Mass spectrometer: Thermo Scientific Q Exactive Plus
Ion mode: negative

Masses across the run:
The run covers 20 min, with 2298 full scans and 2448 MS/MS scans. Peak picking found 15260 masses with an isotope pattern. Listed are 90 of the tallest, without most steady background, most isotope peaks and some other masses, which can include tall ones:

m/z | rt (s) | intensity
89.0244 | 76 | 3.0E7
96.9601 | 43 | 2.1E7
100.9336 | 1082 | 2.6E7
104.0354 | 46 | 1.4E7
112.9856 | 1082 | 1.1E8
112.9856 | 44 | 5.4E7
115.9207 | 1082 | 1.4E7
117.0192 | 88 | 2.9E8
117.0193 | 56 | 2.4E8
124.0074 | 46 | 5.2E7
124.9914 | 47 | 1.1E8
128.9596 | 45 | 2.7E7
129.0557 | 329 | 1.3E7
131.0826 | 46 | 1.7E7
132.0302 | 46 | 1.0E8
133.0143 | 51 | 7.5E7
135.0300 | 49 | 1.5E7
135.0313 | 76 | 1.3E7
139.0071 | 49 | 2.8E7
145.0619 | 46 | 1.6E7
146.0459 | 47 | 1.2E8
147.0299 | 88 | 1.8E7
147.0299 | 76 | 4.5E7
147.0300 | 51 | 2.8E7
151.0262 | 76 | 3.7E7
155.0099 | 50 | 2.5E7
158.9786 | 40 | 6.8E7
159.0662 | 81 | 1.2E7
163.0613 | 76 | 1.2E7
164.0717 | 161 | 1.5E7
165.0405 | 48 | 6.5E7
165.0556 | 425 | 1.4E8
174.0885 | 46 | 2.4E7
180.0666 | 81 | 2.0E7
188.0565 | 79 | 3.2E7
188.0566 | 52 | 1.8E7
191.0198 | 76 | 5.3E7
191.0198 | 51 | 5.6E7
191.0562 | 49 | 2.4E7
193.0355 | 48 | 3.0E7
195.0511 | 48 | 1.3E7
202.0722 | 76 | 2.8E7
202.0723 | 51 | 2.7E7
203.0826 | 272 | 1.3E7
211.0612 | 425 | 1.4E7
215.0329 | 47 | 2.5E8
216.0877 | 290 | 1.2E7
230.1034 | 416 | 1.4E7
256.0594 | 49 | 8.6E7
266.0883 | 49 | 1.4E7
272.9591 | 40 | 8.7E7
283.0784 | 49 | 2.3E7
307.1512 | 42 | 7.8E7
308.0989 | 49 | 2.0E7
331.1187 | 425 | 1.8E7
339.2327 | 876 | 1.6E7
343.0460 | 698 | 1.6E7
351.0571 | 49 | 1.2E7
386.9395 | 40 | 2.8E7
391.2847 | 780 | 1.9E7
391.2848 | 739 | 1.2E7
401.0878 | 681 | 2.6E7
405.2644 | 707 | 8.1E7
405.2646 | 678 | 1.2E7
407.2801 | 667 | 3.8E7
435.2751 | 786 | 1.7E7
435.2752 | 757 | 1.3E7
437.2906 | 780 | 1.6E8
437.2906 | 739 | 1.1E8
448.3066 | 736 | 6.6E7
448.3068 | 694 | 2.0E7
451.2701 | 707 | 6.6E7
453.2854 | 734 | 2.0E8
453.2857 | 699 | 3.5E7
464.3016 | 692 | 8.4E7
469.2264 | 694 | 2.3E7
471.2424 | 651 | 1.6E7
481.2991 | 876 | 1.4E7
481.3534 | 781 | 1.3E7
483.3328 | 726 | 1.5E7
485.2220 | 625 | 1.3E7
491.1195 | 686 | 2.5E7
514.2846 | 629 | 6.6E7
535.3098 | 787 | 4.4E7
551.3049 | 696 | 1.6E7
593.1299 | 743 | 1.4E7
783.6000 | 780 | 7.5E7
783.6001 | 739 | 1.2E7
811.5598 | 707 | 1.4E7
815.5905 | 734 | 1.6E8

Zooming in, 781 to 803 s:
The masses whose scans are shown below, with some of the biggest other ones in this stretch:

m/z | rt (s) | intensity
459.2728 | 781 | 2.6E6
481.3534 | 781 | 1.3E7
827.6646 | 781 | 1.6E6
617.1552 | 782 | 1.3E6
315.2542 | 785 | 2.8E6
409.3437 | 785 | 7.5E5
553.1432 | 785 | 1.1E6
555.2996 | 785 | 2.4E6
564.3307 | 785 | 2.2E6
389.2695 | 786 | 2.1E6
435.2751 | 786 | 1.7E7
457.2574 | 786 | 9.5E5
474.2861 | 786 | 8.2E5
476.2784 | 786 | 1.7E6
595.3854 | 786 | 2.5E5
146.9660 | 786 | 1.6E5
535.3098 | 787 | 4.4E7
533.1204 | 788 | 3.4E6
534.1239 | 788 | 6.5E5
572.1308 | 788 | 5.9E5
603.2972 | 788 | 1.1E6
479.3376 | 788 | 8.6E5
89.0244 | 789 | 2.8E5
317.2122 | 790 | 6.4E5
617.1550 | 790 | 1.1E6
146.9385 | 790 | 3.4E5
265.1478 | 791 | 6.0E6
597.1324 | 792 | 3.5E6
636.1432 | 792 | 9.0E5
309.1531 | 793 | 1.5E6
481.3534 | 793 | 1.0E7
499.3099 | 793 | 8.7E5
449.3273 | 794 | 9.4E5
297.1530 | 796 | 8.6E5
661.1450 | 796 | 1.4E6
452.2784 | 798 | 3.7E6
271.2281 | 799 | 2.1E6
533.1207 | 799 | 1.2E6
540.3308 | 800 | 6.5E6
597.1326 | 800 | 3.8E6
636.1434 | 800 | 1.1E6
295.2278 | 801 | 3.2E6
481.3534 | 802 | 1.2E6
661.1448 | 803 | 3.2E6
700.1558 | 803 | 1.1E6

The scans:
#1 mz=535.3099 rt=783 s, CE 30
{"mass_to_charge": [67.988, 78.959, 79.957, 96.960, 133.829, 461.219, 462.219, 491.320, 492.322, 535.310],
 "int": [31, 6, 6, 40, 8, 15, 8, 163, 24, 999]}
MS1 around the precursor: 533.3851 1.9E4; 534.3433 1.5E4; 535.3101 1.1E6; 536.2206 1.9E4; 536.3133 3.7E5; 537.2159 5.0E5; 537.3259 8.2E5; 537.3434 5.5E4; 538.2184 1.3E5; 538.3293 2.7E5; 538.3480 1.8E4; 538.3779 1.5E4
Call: Best ion formula, uncertain: C30H47O6S-.
Chance of each structure for C30H48O6S [M-H]-: 0.19 betulinic acid sulfate, C=C(C)C1CCC2(C(=O)O)CCC3(C)C(CCC4C5(C)CCC(OS(=O)(=O)O)C(C)(C)C5CCC43C)C12 | 0.10 CC1CCC2(C(=O)O)CCC3(C)C(=CCC4C5(C)CCC(OS(=O)(=O)O)C(C)(C)C5CCC43C)C2C1C | 0.71 none of these
Peaks: 96.960 HO4S- | 491.320 C29H47O4S- (CO2 lost) | 535.310 C30H47O6S- precursor

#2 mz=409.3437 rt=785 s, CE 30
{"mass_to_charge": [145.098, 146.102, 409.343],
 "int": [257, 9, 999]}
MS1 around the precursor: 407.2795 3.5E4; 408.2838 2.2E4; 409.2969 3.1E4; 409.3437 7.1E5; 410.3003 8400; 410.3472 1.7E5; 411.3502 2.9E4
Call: C24H45N2O3-; most likely C24H46N2O3 as [M-H]-. No structure assigned.
Peaks: 145.098 C6H13N2O2- | 409.343 C24H45N2O3- precursor

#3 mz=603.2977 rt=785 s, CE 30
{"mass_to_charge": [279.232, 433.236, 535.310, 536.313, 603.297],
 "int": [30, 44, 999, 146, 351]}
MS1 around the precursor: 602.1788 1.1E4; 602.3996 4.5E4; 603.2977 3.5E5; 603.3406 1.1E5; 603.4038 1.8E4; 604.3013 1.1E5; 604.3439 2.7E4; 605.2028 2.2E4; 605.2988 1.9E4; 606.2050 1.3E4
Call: Candidate ion formulas, none certain: C27H48N4O7PS-, score 0.31.

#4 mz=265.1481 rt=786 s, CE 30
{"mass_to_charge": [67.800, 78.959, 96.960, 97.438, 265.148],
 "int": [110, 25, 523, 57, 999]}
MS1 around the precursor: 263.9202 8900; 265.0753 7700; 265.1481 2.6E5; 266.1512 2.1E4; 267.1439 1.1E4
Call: Likely Dodecyl sulfate, CCCCCCCCCCCCOS(=O)(=O)O or a close isomer (C12H26O4S, [M-H]-). Class: Organic sulfuric acids and derivatives.
Peaks: 96.960 HO4S- | 265.148 C12H25O4S- precursor

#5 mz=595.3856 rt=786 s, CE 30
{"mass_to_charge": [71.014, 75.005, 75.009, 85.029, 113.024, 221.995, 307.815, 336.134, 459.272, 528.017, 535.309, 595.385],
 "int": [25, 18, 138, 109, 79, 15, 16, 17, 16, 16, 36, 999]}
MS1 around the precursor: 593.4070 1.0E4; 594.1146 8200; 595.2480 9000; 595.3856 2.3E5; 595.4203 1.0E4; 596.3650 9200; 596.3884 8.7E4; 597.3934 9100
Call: Best ion formula, uncertain: C33H55O9-.
Peaks: 71.014 C3H3O2- | 75.009 C2H3O3- | 85.029 C4H5O2- | 113.024 C5H5O3- | 595.385 C33H55O9- precursor

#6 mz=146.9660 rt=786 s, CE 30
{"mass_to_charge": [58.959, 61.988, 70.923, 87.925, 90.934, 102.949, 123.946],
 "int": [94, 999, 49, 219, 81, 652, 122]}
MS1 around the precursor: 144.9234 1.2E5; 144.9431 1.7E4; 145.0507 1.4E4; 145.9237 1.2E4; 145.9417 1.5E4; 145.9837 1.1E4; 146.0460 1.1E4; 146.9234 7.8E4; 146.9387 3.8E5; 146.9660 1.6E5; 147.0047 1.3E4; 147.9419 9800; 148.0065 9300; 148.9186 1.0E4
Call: Reads as inorganic or metal-containing ion. The spectrum may be mixed.

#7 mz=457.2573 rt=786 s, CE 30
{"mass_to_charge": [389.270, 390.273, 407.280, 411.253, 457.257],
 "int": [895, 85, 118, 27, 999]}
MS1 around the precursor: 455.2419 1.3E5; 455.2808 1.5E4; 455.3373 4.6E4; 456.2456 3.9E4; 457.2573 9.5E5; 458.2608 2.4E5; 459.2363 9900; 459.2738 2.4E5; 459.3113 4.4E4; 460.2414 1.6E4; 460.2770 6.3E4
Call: C25H38NaO6-; most likely C24H38O4 as [M-H+HCOONa]-. No structure assigned. Class: Steroids and steroid derivatives. This ion alone may not settle the call.
Peaks: 389.270 C24H37O4- (CHNaO2 lost) | 457.257 C25H38NaO6- precursor

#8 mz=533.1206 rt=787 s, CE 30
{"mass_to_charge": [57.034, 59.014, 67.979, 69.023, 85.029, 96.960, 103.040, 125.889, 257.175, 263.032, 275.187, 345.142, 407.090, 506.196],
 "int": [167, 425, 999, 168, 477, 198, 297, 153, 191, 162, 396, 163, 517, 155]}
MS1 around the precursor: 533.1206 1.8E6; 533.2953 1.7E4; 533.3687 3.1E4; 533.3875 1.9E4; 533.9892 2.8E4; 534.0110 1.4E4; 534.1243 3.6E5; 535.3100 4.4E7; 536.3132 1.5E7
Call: Unassigned.

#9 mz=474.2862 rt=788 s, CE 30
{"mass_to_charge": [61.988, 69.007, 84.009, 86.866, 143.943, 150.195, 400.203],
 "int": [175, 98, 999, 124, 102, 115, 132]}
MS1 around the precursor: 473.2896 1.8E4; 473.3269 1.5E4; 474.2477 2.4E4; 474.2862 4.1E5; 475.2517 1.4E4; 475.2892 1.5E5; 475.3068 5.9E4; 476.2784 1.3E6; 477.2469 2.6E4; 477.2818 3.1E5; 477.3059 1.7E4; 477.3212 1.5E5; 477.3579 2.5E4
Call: Best ion formula, uncertain: C27H40NO6-.
Peaks: 84.009 C3H2NO2-

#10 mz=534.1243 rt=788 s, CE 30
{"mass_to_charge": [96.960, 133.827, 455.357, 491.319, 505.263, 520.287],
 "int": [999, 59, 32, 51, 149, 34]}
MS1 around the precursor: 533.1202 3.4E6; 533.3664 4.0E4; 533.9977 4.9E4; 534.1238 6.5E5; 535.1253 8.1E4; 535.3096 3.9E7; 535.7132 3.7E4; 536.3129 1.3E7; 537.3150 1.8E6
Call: Candidate ion formulas, none certain: C28H24NO8S-, score 0.12.

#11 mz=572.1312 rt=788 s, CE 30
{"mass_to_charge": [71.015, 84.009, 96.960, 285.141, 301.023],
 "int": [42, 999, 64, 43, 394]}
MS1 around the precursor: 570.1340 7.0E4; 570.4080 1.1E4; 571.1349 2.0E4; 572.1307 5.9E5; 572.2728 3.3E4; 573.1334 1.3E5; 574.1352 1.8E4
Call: Candidate ion formulas, none certain: C20H30NO16S-, score 0.27.

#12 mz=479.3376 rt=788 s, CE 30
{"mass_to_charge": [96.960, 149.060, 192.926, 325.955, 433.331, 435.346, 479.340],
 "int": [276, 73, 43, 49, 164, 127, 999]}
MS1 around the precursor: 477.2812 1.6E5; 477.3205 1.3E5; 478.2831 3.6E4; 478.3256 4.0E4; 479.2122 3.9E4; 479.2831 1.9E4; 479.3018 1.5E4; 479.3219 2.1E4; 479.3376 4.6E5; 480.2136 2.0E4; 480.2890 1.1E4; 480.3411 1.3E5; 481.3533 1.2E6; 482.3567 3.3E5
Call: Best ion formula, uncertain: C28H47O6-.

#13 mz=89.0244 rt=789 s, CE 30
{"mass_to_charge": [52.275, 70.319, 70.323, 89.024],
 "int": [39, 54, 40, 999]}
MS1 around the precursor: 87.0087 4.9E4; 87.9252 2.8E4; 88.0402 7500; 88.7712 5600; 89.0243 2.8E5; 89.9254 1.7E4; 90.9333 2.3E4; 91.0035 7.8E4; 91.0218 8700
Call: The ion is C3H5O3-. A better scan would help confirm this.

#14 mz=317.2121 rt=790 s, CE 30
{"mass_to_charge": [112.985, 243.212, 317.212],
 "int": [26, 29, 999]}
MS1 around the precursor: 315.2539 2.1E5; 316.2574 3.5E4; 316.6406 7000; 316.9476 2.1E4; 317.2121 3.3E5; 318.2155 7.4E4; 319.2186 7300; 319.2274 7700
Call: Best ion formula, uncertain: C20H29O3-. A better scan would help confirm this.
Peaks: 243.212 C18H27- (C2H2O3 lost) | 317.212 C20H29O3- precursor

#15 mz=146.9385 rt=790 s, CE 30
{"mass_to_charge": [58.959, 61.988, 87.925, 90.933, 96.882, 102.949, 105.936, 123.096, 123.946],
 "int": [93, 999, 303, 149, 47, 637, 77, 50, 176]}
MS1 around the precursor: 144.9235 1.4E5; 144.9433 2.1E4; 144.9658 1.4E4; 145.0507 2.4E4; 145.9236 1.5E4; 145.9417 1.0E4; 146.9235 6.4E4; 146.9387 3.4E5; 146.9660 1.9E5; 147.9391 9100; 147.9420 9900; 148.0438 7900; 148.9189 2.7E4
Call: Reads as inorganic or metal-containing ion.

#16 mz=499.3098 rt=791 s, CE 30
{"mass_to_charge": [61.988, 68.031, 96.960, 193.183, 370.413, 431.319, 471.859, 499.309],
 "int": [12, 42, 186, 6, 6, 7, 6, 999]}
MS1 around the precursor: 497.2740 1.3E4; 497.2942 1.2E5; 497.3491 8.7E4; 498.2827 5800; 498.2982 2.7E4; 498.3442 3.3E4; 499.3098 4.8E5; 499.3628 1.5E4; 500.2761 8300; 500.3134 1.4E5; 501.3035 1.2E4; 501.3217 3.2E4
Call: Best ion formula, uncertain: C27H47O6S-. Class: Steroids and steroid derivatives.
Chance of each structure for C27H48O6S [M-H]-: 0.29 CC(C)CCCC(C)C1CCC2C3CC(O)C4(O)CC(OS(=O)(=O)O)CCC4(C)C3CCC12C | 0.06 CC(CCC(O)(OS(=O)(=O)O)C(C)C)C1CCC2C3C(O)CC4CCCCC4(C)C3CCC12C | 0.04 CCC1C(O)C2C3CCC(C(C)CCC(C)OS(=O)(=O)O)C3(C)CCC2C2(C)CCC(O)CC12 | 0.61 none of these
Peaks: 96.960 HO4S- | 499.309 C27H47O6S- precursor

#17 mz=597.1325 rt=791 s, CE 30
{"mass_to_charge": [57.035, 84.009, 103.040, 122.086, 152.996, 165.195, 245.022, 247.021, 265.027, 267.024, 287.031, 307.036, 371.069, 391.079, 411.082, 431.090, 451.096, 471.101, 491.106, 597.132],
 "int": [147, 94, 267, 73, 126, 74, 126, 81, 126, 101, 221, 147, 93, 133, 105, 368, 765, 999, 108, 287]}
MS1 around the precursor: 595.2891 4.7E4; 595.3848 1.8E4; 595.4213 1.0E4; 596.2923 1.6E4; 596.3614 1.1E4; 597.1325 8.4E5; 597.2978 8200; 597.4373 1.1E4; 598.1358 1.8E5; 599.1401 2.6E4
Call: No annotation.

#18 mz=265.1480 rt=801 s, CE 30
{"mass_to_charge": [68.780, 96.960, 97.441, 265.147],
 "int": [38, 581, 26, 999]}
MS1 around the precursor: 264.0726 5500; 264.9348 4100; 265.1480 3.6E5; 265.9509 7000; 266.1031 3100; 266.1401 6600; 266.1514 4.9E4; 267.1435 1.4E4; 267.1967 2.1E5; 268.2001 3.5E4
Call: Likely Dodecyl sulfate, CCCCCCCCCCCCOS(=O)(=O)O or a close isomer (C12H26O4S, [M-H]-). Class: Organic sulfuric acids and derivatives. A better scan would help confirm this.
Peaks: 96.960 HO4S- | 265.147 C12H25O4S- precursor

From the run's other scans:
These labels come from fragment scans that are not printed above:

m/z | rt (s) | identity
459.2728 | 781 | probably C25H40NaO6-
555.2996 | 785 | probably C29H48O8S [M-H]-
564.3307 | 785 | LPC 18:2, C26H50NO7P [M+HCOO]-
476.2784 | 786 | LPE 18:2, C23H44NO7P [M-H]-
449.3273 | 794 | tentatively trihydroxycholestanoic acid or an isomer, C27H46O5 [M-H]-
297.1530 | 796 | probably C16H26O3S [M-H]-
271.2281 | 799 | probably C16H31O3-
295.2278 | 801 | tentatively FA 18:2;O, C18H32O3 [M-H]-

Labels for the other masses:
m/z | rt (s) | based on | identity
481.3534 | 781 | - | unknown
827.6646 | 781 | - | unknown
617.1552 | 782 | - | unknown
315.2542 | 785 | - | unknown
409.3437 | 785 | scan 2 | probably C24H46N2O3 [M-H]-
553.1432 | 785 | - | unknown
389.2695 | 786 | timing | probably [M-H]- of the molecule that gives 457.2574 (C24H38O4)
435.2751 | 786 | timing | probably [M+HCOO]- of the molecule that gives 457.2574 (C24H38O4)
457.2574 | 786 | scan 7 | probably C24H38O4 [M-H+HCOONa]-
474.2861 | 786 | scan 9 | tentatively C27H40NO6-
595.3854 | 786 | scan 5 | tentatively C33H55O9-
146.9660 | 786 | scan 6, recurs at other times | probably an inorganic or metal-containing ion (perhaps background, or a peak's tail)
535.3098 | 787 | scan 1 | tentatively C30H47O6S-
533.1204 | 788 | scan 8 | unknown
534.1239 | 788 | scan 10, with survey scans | probably an isotope peak of 533.1204
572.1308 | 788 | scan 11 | unknown
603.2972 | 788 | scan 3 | unknown
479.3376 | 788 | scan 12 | tentatively C28H47O6-
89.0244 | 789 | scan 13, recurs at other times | probably C3H5O3- (perhaps background, or a peak's tail)
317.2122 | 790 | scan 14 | tentatively C20H29O3-
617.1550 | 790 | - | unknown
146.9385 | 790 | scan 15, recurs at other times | probably an inorganic or metal-containing ion (perhaps background, or a peak's tail)
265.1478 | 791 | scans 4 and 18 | likely Dodecyl sulfate or an isomer, C12H26O4S [M-H]-, usually a lab contaminant
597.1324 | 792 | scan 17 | unknown
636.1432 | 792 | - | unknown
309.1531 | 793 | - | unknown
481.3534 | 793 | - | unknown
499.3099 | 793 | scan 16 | tentatively C27H47O6S-
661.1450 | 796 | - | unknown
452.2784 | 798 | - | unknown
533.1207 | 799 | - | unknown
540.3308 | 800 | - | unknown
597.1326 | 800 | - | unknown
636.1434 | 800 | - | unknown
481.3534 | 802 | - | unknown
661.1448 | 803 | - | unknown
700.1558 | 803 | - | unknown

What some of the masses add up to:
- At 786 s, 3 masses probably come from one molecule, C24H38O4: 457.2574 [M-H+HCOONa]-, 389.2695 [M-H]- and 435.2751 [M+HCOO]-.